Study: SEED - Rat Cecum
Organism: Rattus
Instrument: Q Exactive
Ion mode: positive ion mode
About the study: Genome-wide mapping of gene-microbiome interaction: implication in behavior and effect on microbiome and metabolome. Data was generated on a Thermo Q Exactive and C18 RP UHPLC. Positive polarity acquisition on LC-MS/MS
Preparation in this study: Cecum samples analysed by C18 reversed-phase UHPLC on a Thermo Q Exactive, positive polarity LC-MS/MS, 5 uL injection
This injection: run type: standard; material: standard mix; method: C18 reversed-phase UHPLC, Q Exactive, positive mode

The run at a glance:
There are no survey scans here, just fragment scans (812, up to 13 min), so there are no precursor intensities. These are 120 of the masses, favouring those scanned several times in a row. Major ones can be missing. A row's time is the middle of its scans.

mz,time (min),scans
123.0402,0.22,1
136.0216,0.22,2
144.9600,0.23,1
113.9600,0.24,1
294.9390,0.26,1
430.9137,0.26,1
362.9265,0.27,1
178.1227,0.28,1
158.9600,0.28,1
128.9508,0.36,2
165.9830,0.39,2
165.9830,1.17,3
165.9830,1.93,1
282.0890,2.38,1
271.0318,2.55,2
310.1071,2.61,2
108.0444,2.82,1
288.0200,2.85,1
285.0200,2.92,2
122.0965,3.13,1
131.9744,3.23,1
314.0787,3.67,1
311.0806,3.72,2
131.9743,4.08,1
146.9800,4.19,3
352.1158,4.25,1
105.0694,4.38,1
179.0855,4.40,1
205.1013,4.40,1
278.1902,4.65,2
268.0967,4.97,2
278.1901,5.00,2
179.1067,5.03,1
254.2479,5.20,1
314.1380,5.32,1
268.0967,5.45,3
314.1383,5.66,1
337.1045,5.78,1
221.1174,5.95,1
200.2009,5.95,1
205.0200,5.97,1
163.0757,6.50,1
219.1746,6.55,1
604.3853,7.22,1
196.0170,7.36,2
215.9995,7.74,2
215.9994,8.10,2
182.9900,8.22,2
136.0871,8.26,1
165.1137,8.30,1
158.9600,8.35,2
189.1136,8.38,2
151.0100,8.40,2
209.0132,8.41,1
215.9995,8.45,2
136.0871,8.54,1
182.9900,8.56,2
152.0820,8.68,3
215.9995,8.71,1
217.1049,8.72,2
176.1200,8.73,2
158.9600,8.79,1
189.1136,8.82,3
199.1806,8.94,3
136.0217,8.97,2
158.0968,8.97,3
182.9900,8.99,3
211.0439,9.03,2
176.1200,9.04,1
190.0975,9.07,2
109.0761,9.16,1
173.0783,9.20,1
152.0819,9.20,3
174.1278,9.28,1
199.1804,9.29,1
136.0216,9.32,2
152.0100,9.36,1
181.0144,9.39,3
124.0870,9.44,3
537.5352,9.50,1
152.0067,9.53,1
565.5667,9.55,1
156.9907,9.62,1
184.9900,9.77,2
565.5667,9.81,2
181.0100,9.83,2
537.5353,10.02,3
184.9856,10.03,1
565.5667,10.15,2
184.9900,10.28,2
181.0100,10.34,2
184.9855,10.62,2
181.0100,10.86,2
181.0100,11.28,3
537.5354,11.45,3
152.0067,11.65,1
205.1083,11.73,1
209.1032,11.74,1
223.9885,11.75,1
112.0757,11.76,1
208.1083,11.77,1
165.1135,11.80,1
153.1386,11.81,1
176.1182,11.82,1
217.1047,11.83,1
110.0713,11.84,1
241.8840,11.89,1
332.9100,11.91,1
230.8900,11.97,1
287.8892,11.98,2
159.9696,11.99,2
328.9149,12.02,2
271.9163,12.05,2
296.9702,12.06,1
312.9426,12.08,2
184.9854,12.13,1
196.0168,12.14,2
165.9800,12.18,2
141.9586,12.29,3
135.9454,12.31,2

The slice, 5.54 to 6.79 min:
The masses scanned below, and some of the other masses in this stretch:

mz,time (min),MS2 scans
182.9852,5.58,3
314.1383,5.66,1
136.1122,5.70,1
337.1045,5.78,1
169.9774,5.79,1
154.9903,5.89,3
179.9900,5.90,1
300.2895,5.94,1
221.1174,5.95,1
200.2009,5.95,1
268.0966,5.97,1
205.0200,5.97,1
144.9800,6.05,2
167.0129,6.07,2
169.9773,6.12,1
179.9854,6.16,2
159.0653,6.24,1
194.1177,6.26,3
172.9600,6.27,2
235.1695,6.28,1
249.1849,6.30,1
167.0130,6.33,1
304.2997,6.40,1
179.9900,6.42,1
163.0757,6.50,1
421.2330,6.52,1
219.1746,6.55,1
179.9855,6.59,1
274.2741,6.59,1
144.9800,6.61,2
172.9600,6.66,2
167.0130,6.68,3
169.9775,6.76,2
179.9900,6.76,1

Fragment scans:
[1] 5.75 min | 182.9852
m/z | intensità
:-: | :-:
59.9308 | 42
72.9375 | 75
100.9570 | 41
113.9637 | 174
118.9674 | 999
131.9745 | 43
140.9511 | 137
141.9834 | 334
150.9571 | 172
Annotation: Reads as inorganic or metal-containing ion.

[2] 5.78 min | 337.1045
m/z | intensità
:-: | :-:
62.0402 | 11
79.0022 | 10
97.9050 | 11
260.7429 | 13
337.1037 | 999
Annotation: Best ion formula, uncertain: C18H18NaO5+.

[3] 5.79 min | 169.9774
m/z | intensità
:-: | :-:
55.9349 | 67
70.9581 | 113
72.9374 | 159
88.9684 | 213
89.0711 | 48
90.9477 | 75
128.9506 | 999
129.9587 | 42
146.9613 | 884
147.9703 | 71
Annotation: Reads as inorganic or metal-containing ion.

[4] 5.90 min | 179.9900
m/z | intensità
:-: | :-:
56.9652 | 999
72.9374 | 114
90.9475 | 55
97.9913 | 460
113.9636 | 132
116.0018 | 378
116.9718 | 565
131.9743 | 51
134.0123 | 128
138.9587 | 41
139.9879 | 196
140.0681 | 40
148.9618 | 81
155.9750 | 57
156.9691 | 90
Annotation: Reads as inorganic or metal-containing ion.

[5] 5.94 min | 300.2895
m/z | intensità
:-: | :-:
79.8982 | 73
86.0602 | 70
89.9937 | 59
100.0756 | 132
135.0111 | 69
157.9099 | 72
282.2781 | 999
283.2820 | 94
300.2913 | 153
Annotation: A weak lead: SPB 18:1;O2, C18H37NO2, [M+H]+.
Peak formulas, by exact mass:
86.0602: C4H8NO+
100.0756: C5H10NO+
282.2781: C18H36NO+ (loss of H2O)
300.2913: precursor

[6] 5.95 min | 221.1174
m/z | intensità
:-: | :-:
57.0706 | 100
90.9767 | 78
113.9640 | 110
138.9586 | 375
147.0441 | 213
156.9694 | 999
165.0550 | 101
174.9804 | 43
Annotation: C13H17O3+; most likely C13H16O3 as [M+H]+. No structure assigned. Much of the strong signal is not assigned to this ion.

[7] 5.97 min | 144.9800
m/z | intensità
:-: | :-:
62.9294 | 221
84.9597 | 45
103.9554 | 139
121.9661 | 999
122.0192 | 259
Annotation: Reads as inorganic or metal-containing ion.

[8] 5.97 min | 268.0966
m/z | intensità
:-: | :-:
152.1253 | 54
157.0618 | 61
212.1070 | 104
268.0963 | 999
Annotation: Composition C16H14NO3+; not identified further.

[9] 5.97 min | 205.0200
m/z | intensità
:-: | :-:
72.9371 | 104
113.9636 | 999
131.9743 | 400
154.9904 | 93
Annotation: Reads as inorganic or metal-containing ion.

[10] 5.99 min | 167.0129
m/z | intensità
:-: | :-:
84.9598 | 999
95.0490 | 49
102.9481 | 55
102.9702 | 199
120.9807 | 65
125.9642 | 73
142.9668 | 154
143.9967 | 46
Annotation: Reads as inorganic or metal-containing ion.

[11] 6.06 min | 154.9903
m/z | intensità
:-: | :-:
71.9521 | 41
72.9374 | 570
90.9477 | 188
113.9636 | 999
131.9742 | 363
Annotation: Reads as inorganic or metal-containing ion.

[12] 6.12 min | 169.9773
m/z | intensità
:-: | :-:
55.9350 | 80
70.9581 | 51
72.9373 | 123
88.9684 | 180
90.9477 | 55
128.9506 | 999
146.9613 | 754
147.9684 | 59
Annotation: Reads as inorganic or metal-containing ion.

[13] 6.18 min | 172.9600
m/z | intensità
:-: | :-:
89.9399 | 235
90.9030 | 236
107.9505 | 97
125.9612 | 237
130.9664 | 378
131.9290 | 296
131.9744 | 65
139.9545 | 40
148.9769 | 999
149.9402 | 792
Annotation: Reads as inorganic or metal-containing ion.

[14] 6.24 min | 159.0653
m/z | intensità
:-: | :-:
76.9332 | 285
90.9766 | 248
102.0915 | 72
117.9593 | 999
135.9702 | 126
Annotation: Reads as inorganic or metal-containing ion.

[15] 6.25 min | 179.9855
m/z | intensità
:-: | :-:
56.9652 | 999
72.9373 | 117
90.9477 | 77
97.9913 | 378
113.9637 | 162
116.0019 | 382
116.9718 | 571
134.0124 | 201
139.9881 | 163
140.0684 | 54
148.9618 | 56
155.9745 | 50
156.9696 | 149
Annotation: Reads as inorganic or metal-containing ion.

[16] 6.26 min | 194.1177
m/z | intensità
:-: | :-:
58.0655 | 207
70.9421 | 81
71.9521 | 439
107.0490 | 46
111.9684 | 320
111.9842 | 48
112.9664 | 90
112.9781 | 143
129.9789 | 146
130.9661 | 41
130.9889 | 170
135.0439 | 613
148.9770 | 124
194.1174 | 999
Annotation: C11H16NO2+; most likely C11H16NO2 as [M]+. No structure assigned.

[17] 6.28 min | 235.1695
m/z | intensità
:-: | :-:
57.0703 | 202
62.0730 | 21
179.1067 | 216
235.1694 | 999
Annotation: [M+H]+ of C15H22O2; probably 3,5-Ditert-butyl-4-hydroxybenzaldehyde, CC(C)(C)c1cc(C=O)cc(C(C)(C)C)c1O or a near isomer.
Peak formulas, by exact mass:
57.0703: C4H9+
179.1067: C11H15O2+ (loss of C4H8)
235.1694: precursor
Structure candidates for C15H22O2 [M+H]+, most likely first:
3,5-Ditert-butyl-4-hydroxybenzaldehyde, CC(C)(C)c1cc(C=O)cc(C(C)(C)C)c1O, p=0.48
3,5-Di-tert-butylsalicylaldehyde, CC(C)(C)c1cc(C=O)c(O)c(C(C)(C)C)c1, p=0.12
not listed, p=0.40

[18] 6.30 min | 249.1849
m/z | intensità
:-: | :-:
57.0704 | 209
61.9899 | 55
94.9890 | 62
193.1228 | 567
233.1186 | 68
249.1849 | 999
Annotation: [M+H]+ of C16H24O2; best candidate, uncertain: 3',5'-Bis(tert-butyl)-4'-hydroxyacetophenone, CC(=O)c1cc(C(C)(C)C)c(O)c(C(C)(C)C)c1.
Peak formulas, by exact mass:
57.0704: C4H9+
193.1228: C12H17O2+ (loss of C4H8)
249.1849: precursor
Structure candidates for C16H24O2 [M+H]+, most likely first:
3',5'-Bis(tert-butyl)-4'-hydroxyacetophenone, CC(=O)c1cc(C(C)(C)C)c(O)c(C(C)(C)C)c1, p=0.51
4-tert-butyl-3-methoxy-2-(3-methylbut-2-enyl)phenol, COc1c(C(C)(C)C)ccc(O)c1CC=C(C)C, p=0.12
1-(3,5-ditert-butyl-2-hydroxyphenyl)ethanone, CC(=O)c1cc(C(C)(C)C)cc(C(C)(C)C)c1O, p=0.03
not listed, p=0.34

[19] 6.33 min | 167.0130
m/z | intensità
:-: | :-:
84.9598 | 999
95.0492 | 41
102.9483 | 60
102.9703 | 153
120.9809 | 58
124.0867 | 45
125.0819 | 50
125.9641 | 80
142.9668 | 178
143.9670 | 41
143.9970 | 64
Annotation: Reads as inorganic or metal-containing ion.

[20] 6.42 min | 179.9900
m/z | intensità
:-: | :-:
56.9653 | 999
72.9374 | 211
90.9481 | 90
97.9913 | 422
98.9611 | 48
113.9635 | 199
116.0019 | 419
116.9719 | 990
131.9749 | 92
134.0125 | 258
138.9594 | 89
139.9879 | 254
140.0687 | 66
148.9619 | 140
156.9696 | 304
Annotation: Reads as inorganic or metal-containing ion.

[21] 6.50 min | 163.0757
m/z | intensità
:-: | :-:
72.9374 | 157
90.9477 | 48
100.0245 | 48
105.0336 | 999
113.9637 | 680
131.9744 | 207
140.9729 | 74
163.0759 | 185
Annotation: Composition C10H11O2+; not identified further.

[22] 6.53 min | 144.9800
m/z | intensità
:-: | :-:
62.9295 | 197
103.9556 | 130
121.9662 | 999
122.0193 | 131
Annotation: Reads as inorganic or metal-containing ion. A better scan would help confirm this.

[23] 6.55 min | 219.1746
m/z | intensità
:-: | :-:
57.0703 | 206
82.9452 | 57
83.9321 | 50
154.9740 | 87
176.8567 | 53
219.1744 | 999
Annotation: Composition C15H23O+; not identified further. A better scan would help confirm this.

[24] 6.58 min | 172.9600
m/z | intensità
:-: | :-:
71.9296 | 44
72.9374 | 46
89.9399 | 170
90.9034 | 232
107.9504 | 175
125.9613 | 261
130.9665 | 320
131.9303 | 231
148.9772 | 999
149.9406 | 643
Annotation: Reads as inorganic or metal-containing ion.

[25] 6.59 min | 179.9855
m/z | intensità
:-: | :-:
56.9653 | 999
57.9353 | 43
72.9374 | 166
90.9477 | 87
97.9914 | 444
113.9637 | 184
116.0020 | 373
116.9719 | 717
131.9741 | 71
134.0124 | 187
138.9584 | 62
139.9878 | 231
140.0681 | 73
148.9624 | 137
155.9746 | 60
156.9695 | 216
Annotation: Reads as inorganic or metal-containing ion.

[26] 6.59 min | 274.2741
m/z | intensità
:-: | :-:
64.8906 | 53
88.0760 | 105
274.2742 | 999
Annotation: Composition C16H36NO2+; not identified further. A better scan would help confirm this.
Peak formulas, by exact mass:
88.0760: C4H10NO+
274.2742: precursor

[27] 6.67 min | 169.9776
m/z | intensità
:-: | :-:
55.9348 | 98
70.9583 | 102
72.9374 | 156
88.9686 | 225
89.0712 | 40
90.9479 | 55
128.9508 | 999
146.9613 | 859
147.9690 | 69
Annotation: Reads as inorganic or metal-containing ion.

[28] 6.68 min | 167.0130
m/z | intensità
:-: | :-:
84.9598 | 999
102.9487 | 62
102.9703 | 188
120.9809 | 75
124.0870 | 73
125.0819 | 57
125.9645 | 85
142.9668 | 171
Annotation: Reads as inorganic or metal-containing ion.

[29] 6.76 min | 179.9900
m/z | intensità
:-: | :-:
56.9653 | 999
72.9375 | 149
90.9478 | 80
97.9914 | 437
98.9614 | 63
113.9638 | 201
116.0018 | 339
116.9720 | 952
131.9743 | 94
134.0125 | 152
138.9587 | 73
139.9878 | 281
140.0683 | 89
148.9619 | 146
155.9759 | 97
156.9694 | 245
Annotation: Reads as inorganic or metal-containing ion.

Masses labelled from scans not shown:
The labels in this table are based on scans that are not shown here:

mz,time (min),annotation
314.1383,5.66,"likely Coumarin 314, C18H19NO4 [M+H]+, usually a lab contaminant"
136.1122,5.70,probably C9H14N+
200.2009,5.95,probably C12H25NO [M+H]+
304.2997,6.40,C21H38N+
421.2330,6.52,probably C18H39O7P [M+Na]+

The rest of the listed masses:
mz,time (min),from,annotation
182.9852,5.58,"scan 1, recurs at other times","probably an inorganic or metal-containing ion (perhaps background, or a peak's tail)"
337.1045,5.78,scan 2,tentatively C18H18NaO5+
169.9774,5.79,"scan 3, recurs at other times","probably an inorganic or metal-containing ion (perhaps background, or a peak's tail)"
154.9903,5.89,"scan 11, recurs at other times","probably an inorganic or metal-containing ion (perhaps background, or a peak's tail)"
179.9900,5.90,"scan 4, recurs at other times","probably an inorganic or metal-containing ion (perhaps background, or a peak's tail)"
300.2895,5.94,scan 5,"tentatively SPB 18:1;O2, C18H37NO2 [M+H]+"
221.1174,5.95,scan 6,probably C13H16O3 [M+H]+ (the spectrum may be mixed)
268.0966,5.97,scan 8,probably C16H14NO3+
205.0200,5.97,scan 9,probably an inorganic or metal-containing ion
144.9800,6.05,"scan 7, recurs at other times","probably an inorganic or metal-containing ion (perhaps background, or a peak's tail)"
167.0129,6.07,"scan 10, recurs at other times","probably an inorganic or metal-containing ion (perhaps background, or a peak's tail)"
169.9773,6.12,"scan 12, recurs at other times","probably an inorganic or metal-containing ion (perhaps background, or a peak's tail)"
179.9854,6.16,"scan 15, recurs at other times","probably an inorganic or metal-containing ion (perhaps background, or a peak's tail)"
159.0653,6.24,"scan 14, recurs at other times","probably an inorganic or metal-containing ion (perhaps background, or a peak's tail)"
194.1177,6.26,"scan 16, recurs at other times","probably C11H16NO2 [M]+ (perhaps background, or a peak's tail)"
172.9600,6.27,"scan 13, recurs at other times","probably an inorganic or metal-containing ion (perhaps background, or a peak's tail)"
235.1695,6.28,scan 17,"likely 3,5-Ditert-butyl-4-hydroxybenzaldehyde or an isomer, C15H22O2 [M+H]+, usually a lab contaminant"
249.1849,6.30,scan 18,"tentatively 3',5'-Bis(tert-butyl)-4'-hydroxyacetophenone, C16H24O2 [M+H]+, usually a lab contaminant"
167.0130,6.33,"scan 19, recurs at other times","probably an inorganic or metal-containing ion (perhaps background, or a peak's tail)"
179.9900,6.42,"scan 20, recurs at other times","probably an inorganic or metal-containing ion (perhaps background, or a peak's tail)"
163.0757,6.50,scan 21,probably C10H11O2+
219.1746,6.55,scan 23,probably C15H23O+
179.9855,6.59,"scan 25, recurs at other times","probably an inorganic or metal-containing ion (perhaps background, or a peak's tail)"
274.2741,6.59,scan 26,probably C16H36NO2+
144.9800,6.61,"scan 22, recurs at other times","probably an inorganic or metal-containing ion (perhaps background, or a peak's tail)"
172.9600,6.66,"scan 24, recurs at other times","probably an inorganic or metal-containing ion (perhaps background, or a peak's tail)"
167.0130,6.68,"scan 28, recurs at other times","probably an inorganic or metal-containing ion (perhaps background, or a peak's tail)"
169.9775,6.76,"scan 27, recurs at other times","probably an inorganic or metal-containing ion (perhaps background, or a peak's tail)"
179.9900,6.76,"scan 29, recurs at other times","probably an inorganic or metal-containing ion (perhaps background, or a peak's tail)"